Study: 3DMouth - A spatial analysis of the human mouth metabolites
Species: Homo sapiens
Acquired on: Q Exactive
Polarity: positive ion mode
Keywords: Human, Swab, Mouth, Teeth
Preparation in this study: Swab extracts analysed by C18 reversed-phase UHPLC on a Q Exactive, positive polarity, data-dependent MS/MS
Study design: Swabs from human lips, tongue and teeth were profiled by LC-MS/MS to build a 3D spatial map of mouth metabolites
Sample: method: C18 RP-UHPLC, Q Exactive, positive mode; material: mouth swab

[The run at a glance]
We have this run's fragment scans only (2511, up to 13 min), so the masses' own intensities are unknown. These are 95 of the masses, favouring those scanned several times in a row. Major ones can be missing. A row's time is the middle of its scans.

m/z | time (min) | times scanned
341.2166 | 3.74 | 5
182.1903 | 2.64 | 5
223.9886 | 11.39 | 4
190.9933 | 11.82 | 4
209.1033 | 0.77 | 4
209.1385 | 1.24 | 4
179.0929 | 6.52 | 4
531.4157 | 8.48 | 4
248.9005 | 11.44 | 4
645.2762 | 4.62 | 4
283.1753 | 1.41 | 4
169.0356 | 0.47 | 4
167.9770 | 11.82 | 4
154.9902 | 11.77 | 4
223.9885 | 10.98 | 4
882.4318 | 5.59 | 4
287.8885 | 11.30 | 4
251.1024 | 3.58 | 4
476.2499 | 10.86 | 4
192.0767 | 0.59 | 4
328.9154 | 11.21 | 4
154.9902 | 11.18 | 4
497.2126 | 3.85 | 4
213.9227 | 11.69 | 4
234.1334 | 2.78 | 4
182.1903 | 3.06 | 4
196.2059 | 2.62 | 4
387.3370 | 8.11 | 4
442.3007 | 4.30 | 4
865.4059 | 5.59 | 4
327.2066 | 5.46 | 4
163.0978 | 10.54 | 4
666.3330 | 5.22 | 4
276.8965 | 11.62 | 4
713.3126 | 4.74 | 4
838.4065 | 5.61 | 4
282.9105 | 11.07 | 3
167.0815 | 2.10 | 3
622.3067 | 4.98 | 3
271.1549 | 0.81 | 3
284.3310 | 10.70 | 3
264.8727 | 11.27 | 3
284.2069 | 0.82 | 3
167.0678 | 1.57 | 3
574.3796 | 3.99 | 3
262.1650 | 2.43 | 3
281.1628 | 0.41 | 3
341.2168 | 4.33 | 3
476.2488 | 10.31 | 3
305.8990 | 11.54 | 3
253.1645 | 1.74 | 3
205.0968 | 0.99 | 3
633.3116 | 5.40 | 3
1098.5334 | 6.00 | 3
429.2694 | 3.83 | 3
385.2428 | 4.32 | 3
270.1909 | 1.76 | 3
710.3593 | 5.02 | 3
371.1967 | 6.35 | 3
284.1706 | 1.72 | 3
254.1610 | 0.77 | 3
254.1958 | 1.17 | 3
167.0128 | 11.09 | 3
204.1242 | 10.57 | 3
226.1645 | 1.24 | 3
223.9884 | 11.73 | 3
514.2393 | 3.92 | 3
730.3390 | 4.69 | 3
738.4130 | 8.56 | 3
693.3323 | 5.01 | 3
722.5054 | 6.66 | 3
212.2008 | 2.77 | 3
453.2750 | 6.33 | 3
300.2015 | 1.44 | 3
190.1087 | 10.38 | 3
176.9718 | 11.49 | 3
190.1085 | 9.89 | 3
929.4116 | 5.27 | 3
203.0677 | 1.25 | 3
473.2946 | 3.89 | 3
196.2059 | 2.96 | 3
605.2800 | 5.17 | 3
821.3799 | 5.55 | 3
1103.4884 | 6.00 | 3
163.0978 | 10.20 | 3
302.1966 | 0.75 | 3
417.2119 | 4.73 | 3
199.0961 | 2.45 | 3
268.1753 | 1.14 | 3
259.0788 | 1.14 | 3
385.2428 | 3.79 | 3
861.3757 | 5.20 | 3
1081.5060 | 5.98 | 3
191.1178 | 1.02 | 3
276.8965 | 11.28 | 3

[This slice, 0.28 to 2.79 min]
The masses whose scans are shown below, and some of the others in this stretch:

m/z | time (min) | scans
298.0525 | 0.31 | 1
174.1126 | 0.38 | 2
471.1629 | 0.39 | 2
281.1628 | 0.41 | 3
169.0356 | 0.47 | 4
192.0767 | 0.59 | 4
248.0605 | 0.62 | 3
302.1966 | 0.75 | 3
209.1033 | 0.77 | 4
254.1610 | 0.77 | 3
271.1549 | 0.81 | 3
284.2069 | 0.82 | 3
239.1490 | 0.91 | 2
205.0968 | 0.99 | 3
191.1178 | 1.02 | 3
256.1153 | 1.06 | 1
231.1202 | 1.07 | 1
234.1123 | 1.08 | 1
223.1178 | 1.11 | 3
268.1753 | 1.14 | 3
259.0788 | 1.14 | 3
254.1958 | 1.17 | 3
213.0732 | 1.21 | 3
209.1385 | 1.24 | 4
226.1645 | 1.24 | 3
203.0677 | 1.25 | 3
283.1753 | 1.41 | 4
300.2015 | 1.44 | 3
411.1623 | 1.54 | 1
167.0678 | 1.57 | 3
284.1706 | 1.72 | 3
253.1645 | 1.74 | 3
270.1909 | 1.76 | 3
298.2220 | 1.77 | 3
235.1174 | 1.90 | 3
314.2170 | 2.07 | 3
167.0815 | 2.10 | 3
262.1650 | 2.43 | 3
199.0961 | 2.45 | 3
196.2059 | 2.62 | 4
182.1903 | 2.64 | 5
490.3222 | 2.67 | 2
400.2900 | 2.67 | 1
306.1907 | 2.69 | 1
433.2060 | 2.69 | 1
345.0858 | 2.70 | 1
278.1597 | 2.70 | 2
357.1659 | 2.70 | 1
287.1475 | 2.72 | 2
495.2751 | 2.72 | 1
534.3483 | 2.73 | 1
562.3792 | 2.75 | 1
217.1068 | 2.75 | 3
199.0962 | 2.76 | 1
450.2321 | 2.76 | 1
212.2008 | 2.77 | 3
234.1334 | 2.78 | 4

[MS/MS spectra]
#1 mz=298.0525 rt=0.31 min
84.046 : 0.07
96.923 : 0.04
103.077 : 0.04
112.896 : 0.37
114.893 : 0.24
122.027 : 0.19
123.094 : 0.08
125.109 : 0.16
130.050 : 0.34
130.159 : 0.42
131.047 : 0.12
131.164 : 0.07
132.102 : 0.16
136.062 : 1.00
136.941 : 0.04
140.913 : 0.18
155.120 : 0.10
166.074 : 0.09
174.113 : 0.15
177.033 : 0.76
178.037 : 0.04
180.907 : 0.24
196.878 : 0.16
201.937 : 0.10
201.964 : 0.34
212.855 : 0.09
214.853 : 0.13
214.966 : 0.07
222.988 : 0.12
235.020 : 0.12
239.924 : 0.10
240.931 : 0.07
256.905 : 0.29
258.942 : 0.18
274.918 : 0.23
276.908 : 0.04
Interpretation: Best ion formula, uncertain: C10H13NNaO8+. Another ion of the same compound would help confirm this. Some main peaks are unassigned, so the spectrum may be mixed.

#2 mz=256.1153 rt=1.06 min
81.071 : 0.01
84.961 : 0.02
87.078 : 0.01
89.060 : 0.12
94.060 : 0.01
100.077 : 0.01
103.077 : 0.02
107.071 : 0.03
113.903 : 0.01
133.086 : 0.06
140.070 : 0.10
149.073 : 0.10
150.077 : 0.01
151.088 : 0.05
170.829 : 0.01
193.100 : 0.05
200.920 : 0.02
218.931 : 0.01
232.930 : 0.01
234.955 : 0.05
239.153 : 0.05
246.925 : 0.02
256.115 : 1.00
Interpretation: The ion is C10H19NNaO5+. A better scan would help confirm this.

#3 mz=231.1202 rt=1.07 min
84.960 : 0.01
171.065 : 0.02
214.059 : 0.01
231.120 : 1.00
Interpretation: Best ion formula, uncertain: C9H20NaO5+. A better scan would help confirm this.

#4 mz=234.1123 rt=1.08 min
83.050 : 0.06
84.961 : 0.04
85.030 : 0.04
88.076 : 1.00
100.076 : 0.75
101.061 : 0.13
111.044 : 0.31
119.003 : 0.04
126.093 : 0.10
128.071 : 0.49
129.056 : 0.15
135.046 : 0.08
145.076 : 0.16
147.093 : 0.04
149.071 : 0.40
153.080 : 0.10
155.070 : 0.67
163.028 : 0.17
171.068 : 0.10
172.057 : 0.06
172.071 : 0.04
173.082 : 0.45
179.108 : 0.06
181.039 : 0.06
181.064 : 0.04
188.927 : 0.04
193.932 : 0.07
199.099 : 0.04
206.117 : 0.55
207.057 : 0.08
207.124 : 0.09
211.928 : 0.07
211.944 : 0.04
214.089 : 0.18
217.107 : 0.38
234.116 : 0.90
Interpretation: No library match. Candidate ion formulas, none certain: C13H16NO3+, score 0.86. The first would be C13H15NO3 as [M+H]+. Under C13H16NO3+: assigned product ions: 206.117 C12H16NO2+, 179.108 C11H15O2+, 135.046 C8H7O2+, 129.056 C6H9O3+, 128.071 C6H10NO2+, 126.093 C7H12NO+, 111.044 C6H7O2+, 101.061 C5H9O2+, 100.076 C5H10NO+, 88.076 C4H10NO+, 85.030 C4H5O2+, 83.050 C5H7O+. Losses from the precursor: CO to 206.117.

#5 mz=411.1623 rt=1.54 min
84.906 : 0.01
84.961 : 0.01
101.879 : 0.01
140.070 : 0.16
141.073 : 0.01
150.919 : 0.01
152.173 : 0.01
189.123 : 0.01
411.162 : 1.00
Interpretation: The ion is C18H28NaO9+. Another ion of the same compound would help confirm this.

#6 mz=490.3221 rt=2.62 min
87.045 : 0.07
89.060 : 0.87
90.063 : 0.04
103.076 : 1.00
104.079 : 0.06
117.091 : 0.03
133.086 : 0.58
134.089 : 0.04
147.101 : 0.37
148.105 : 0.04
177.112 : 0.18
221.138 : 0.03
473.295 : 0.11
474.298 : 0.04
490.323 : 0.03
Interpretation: [M+NH4]+ of C21H44O11, probably COCCOCCOCCOCCOCCOCCOCCOCCOCCOCCO. Confidence 0.75. Class: Organooxygen compounds.
Chance of each structure for C21H44O11 [M+NH4]+: COCCOCCOCCOCCOCCOCCOCCOCCOCCOCCO (0.75) | something else (0.25)
Peak assignments: 87.045 = C4H7O2+ | 89.060 = C4H9O2+ | 103.076 = C5H11O2+ (piece *CCOCCOC) | 147.101 = C7H15O3+ (piece *CCOCCOCCOC) | 177.112 = C8H17O4+ | 473.295 = C21H45O11+ (NH3 lost) | 490.323 = C21H48NO11+ precursor

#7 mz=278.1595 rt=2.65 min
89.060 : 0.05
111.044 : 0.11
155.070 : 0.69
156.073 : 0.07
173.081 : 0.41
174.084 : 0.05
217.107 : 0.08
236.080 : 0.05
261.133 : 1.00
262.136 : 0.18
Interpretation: Tentatively 1,4,7,10-tetraoxacyclohexadecane-11,16-dione, O=C1CCCCC(=O)OCCOCCOCCO1 (C12H20O6, [M+NH4]+). Confidence 0.61.
Chance of each structure for C12H20O6 [M+NH4]+: 1,4,7,10-tetraoxacyclohexadecane-11,16-dione, O=C1CCCCC(=O)OCCOCCOCCO1 (0.61) | something else (0.39)
Peak assignments: 89.060 = C4H9O2+ | 111.044 = C6H7O2+ | 173.081 = C8H13O4+ | 217.107 = C10H17O5+ (C2H7NO lost) | 261.133 = C12H21O6+ (NH3 lost)

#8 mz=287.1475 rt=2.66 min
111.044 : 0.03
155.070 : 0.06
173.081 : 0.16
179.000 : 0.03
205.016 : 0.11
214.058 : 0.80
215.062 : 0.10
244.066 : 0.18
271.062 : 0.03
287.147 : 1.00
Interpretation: Best ion formula, uncertain: C13H20N4NaO2+. Another ion of the same compound would help confirm this. Confidence 0.73.
Peak assignments: 173.081 = C7H10N4Na+ | 214.058 = C9H9N3NaO2+ (C4H11N lost) | 287.147 = C13H20N4NaO2+ precursor

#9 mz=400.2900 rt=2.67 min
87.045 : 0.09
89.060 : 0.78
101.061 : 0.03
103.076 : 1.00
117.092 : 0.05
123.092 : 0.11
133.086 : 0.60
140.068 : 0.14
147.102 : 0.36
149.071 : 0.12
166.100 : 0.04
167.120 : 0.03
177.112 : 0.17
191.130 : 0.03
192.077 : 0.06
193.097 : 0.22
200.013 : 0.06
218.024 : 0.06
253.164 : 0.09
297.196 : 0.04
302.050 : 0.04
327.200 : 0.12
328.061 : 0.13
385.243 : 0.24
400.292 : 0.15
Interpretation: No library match. No confident formula. Low-mass fragments fit 123.092 C7H11N2+, 89.060 C4H9O2+, 87.045 C4H7O2+.

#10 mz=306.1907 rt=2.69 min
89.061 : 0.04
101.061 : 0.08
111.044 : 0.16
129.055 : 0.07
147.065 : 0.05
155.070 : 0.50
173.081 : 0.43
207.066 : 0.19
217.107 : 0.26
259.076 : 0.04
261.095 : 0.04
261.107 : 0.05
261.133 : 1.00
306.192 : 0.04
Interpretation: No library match. Candidate ion formulas, none certain: C14H28NO6+, score 0.81. Under C14H28NO6+: fragment formulas: 261.133 C12H21O6+, 217.107 C10H17O5+, 173.081 C8H13O4+, 147.065 C6H11O4+, 129.055 C6H9O3+, 111.044 C6H7O2+, 101.061 C5H9O2+. Losses from the precursor: C2H7N to 261.133.

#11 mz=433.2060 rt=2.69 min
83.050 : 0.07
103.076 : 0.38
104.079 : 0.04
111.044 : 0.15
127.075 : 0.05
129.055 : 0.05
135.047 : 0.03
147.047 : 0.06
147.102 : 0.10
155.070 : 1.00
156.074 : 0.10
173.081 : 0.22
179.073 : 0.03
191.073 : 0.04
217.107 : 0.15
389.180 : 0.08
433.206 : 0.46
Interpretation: C20H33O10+; most likely C20H32O10 as [M+H]+. No structure assigned. Confidence 0.75.
Chance of each structure for C20H32O10 [M+H]+: 1,4,7,14,17,20-hexaoxacyclohexacosane-8,13,21,26-tetrone, O=C1CCCCC(=O)OCCOCCOC(=O)CCCCC(=O)OCCOCCO1 (0.48) | something else (0.52)
Peak assignments: 83.050 = C5H7O+ | 103.076 = C5H11O2+ | 111.044 = C6H7O2+ | 127.075 = C7H11O2+ | 129.055 = C6H9O3+ | 147.102 = C7H15O3+ | 173.081 = C8H13O4+ | 217.107 = C10H17O5+ | 389.180 = C18H29O9+ (C2H4O lost) | 433.206 = C20H33O10+ precursor

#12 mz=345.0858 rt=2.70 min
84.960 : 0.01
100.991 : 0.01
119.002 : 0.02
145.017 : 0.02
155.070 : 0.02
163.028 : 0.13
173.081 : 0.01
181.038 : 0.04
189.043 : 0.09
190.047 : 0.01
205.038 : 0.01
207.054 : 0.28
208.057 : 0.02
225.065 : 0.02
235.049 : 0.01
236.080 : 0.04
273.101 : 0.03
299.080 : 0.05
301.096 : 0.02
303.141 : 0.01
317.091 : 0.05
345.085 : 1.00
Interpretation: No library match. Candidate ion formulas, none certain: C12H17N4O6S+, score 0.23. Losses from the precursor: CO to 317.091, CH2O2 to 299.080.

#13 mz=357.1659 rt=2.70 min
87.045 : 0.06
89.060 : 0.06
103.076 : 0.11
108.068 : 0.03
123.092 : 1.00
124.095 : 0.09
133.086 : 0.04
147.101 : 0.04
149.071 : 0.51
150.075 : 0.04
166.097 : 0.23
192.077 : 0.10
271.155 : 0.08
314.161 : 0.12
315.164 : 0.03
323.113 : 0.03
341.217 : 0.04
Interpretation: Best ion formula, uncertain: C17H21N6O3+. Confidence 0.53.
Peak assignments: 87.045 = C4H7O2+ | 103.076 = C5H11O2+ | 123.092 = C7H11N2+ | 149.071 = C8H9N2O+ | 166.097 = C8H12N3O+ | 192.077 = C9H10N3O2+ | 271.155 = C15H19N4O+ (C2H2N2O2 lost) | 314.161 = C16H20N5O2+ (HNCO lost)

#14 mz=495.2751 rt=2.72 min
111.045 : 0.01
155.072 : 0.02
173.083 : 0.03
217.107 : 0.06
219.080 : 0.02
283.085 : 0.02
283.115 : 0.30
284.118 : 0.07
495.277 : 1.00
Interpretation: Appears at about the same time as scan 6, and the two masses fit one molecule, C21H44O11, as [M+NH4]+ there and [M+Na]+ here. That would make the ion C21H44NaO11+.

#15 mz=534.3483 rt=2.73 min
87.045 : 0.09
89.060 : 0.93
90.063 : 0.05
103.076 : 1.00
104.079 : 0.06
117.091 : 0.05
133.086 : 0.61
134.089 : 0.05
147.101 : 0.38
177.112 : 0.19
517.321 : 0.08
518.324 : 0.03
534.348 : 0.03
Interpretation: [M+NH4]+ of C23H48O12, probably COCCOCCOCCOCCOCCOCCOCCOCCOCCOCCOCCO. Confidence 0.77. Class: Organooxygen compounds.
Chance of each structure for C23H48O12 [M+NH4]+: COCCOCCOCCOCCOCCOCCOCCOCCOCCOCCOCCO (0.77) | something else (0.23)
Peak assignments: 87.045 = C4H7O2+ | 89.060 = C4H9O2+ | 103.076 = C5H11O2+ (piece *CCOCCOC) | 117.091 = C6H13O2+ | 147.101 = C7H15O3+ (piece *CCOCCOCCOC) | 177.112 = C8H17O4+ | 517.321 = C23H49O12+ (NH3 lost) | 534.348 = C23H52NO12+ precursor

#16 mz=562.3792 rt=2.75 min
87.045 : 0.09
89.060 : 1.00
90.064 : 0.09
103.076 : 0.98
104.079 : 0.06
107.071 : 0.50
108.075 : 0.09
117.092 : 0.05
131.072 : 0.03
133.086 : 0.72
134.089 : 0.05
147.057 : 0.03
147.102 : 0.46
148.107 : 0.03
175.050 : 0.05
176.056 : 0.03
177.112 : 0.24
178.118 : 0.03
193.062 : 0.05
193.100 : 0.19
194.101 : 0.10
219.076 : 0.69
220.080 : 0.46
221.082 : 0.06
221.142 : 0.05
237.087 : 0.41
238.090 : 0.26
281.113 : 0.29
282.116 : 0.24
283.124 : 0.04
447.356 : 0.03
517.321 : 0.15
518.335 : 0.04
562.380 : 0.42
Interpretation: Best ion formula, uncertain: C25H56NO12+. Confidence 0.70.
Peak assignments: 87.045 = C4H7O2+ | 89.060 = C4H9O2+ | 103.076 = C5H11O2+ | 107.071 = C4H11O3+ | 117.092 = C6H13O2+ | 147.102 = C7H15O3+ | 177.112 = C8H17O4+ | 193.100 = C15H13+ | 517.321 = C23H49O12+ (C2H7N lost) | 562.380 = C25H56NO12+ precursor

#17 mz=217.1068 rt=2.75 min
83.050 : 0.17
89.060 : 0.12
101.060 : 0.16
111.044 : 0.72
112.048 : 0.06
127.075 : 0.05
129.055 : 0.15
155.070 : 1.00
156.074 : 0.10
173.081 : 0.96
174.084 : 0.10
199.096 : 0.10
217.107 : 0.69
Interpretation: Best ion formula, uncertain: C11H13N4O+. Possibly formed in the source.

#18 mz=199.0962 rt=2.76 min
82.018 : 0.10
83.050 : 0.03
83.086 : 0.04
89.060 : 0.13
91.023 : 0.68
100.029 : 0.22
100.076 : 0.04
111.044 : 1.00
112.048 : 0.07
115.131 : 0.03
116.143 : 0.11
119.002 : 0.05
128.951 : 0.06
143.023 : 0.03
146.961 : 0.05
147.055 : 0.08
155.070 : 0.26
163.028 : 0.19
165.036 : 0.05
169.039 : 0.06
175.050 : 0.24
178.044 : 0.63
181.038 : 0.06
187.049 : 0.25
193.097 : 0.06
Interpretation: Best ion formula, uncertain: C10H15O4+. Some main peaks are unassigned, so the spectrum may be mixed.

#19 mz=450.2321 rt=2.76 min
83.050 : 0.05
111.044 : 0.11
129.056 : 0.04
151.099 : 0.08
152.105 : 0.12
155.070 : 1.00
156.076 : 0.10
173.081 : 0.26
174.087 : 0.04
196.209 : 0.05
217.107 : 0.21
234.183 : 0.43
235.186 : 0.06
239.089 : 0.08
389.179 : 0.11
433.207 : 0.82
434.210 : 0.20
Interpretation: [M+NH4]+ of C20H32O10, probably 1,4,7,14,17,20-hexaoxacyclohexacosane-8,13,21,26-tetrone, O=C1CCCCC(=O)OCCOCCOC(=O)CCCCC(=O)OCCOCCO1. Confidence 0.72. Class: Carboxylic acids and derivatives.
Chance of each structure for C20H32O10 [M+NH4]+: 1,4,7,14,17,20-hexaoxacyclohexacosane-8,13,21,26-tetrone, O=C1CCCCC(=O)OCCOCCOC(=O)CCCCC(=O)OCCOCCO1 (0.72) | something else (0.28)
Peak assignments: 83.050 = C5H7O+ | 111.044 = C6H7O2+ | 173.081 = C8H13O4+ | 217.107 = C10H17O5+ | 389.179 = C18H29O9+ (C2H7NO lost) | 433.207 = C20H33O10+ (NH3 lost)

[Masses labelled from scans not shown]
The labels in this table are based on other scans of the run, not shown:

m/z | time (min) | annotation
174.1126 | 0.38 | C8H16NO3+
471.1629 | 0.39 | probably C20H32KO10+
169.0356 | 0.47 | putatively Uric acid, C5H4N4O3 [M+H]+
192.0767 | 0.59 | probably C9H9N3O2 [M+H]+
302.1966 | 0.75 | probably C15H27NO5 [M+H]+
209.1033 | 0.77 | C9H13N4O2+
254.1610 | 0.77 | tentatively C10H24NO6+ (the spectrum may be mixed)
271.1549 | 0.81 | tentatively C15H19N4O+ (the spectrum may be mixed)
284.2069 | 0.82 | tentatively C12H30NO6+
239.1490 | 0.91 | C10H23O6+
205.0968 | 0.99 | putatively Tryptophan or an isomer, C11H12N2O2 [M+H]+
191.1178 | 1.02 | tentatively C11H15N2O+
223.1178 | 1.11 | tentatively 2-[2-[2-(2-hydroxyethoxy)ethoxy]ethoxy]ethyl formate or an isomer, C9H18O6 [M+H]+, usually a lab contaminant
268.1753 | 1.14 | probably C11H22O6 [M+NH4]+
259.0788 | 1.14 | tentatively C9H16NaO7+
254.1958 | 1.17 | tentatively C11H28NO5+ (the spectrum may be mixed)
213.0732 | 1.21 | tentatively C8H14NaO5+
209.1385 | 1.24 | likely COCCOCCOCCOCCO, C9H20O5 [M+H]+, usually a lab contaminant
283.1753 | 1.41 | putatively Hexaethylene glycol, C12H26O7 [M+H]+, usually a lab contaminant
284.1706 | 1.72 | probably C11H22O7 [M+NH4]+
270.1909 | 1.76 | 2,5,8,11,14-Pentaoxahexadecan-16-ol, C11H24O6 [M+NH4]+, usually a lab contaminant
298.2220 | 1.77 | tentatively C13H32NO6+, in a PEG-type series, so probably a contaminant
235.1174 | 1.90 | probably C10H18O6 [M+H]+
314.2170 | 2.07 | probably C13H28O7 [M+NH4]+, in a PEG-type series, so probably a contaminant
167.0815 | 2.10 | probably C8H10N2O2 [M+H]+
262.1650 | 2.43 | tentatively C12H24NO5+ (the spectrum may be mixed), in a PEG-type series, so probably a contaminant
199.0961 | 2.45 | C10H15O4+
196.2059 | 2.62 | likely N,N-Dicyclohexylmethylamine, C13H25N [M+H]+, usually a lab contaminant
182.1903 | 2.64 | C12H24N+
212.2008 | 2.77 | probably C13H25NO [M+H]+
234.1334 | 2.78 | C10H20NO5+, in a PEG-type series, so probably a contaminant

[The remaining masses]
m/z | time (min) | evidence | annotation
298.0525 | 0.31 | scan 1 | tentatively C10H13NNaO8+ (the spectrum may be mixed)
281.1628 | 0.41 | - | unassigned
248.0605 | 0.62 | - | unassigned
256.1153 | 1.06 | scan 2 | probably C10H19NNaO5+
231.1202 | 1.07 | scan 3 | tentatively C9H20NaO5+
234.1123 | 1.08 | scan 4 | unassigned
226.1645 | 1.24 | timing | probably [M+NH4]+ of the molecule that gives 209.1385 (likely COCCOCCOCCOCCO), usually a lab contaminant
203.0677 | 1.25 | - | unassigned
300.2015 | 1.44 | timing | probably [M+NH4]+ of the molecule that gives 283.1753 (putatively Hexaethylene glycol), usually a lab contaminant
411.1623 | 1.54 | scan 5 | probably C18H28NaO9+
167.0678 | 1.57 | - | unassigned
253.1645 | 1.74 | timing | probably [M+H]+ of the molecule that gives 270.1909 (2,5,8,11,14-Pentaoxahexadecan-16-ol), usually a lab contaminant
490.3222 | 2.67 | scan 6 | likely COCCOCCOCCOCCOCCOCCOCCOCCOCCOCCO, C21H44O11 [M+NH4]+, usually a lab contaminant
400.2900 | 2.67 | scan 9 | unassigned
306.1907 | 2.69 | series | likely a PEG-type polymer or detergent, in a series with steps of C2H4O
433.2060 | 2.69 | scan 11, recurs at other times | probably C20H32O10 [M+H]+ (perhaps background, or a peak's tail)
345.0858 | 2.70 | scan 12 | unassigned
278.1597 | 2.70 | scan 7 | tentatively 1,4,7,10-tetraoxacyclohexadecane-11,16-dione, C12H20O6 [M+NH4]+, usually a lab contaminant
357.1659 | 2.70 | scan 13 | tentatively C17H21N6O3+
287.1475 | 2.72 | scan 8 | tentatively C13H20N4NaO2+
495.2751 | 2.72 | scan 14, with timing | probably [M+Na]+ of the molecule that gives 490.3222 (likely COCCOCCOCCOCCOCCOCCOCCOCCOCCOCCO), usually a lab contaminant
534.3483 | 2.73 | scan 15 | likely COCCOCCOCCOCCOCCOCCOCCOCCOCCOCCOCCO, C23H48O12 [M+NH4]+, usually a lab contaminant
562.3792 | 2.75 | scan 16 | tentatively C25H56NO12+, in a PEG-type series, so probably a contaminant
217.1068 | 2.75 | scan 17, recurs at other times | tentatively C11H13N4O+ (perhaps background, or a peak's tail)
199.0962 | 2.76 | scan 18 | tentatively C10H15O4+ (the spectrum may be mixed)
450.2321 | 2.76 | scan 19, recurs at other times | likely 1,4,7,14,17,20-hexaoxacyclohexacosane-8,13,21,26-tetrone, C20H32O10 [M+NH4]+, usually a lab contaminant (perhaps background, or a peak's tail)

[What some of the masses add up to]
- At 1.24 min, 2 masses probably come from one molecule, likely COCCOCCOCCOCCO (C9H20O5), usually a lab contaminant: 209.1385 [M+H]+ and 226.1645 [M+NH4]+.
- At 1.41 min, 2 masses probably come from one molecule, putatively Hexaethylene glycol (C12H26O7), usually a lab contaminant: 283.1753 [M+H]+ and 300.2015 [M+NH4]+.
- At 1.76 min, 2 masses probably come from one molecule, 2,5,8,11,14-Pentaoxahexadecan-16-ol (C11H24O6), usually a lab contaminant: 270.1909 [M+NH4]+ and 253.1645 [M+H]+.
- At 2.67 min, 2 masses probably come from one molecule, likely COCCOCCOCCOCCOCCOCCOCCOCCOCCOCCO (C21H44O11), usually a lab contaminant: 490.3222 [M+NH4]+ and 495.2751 [M+Na]+.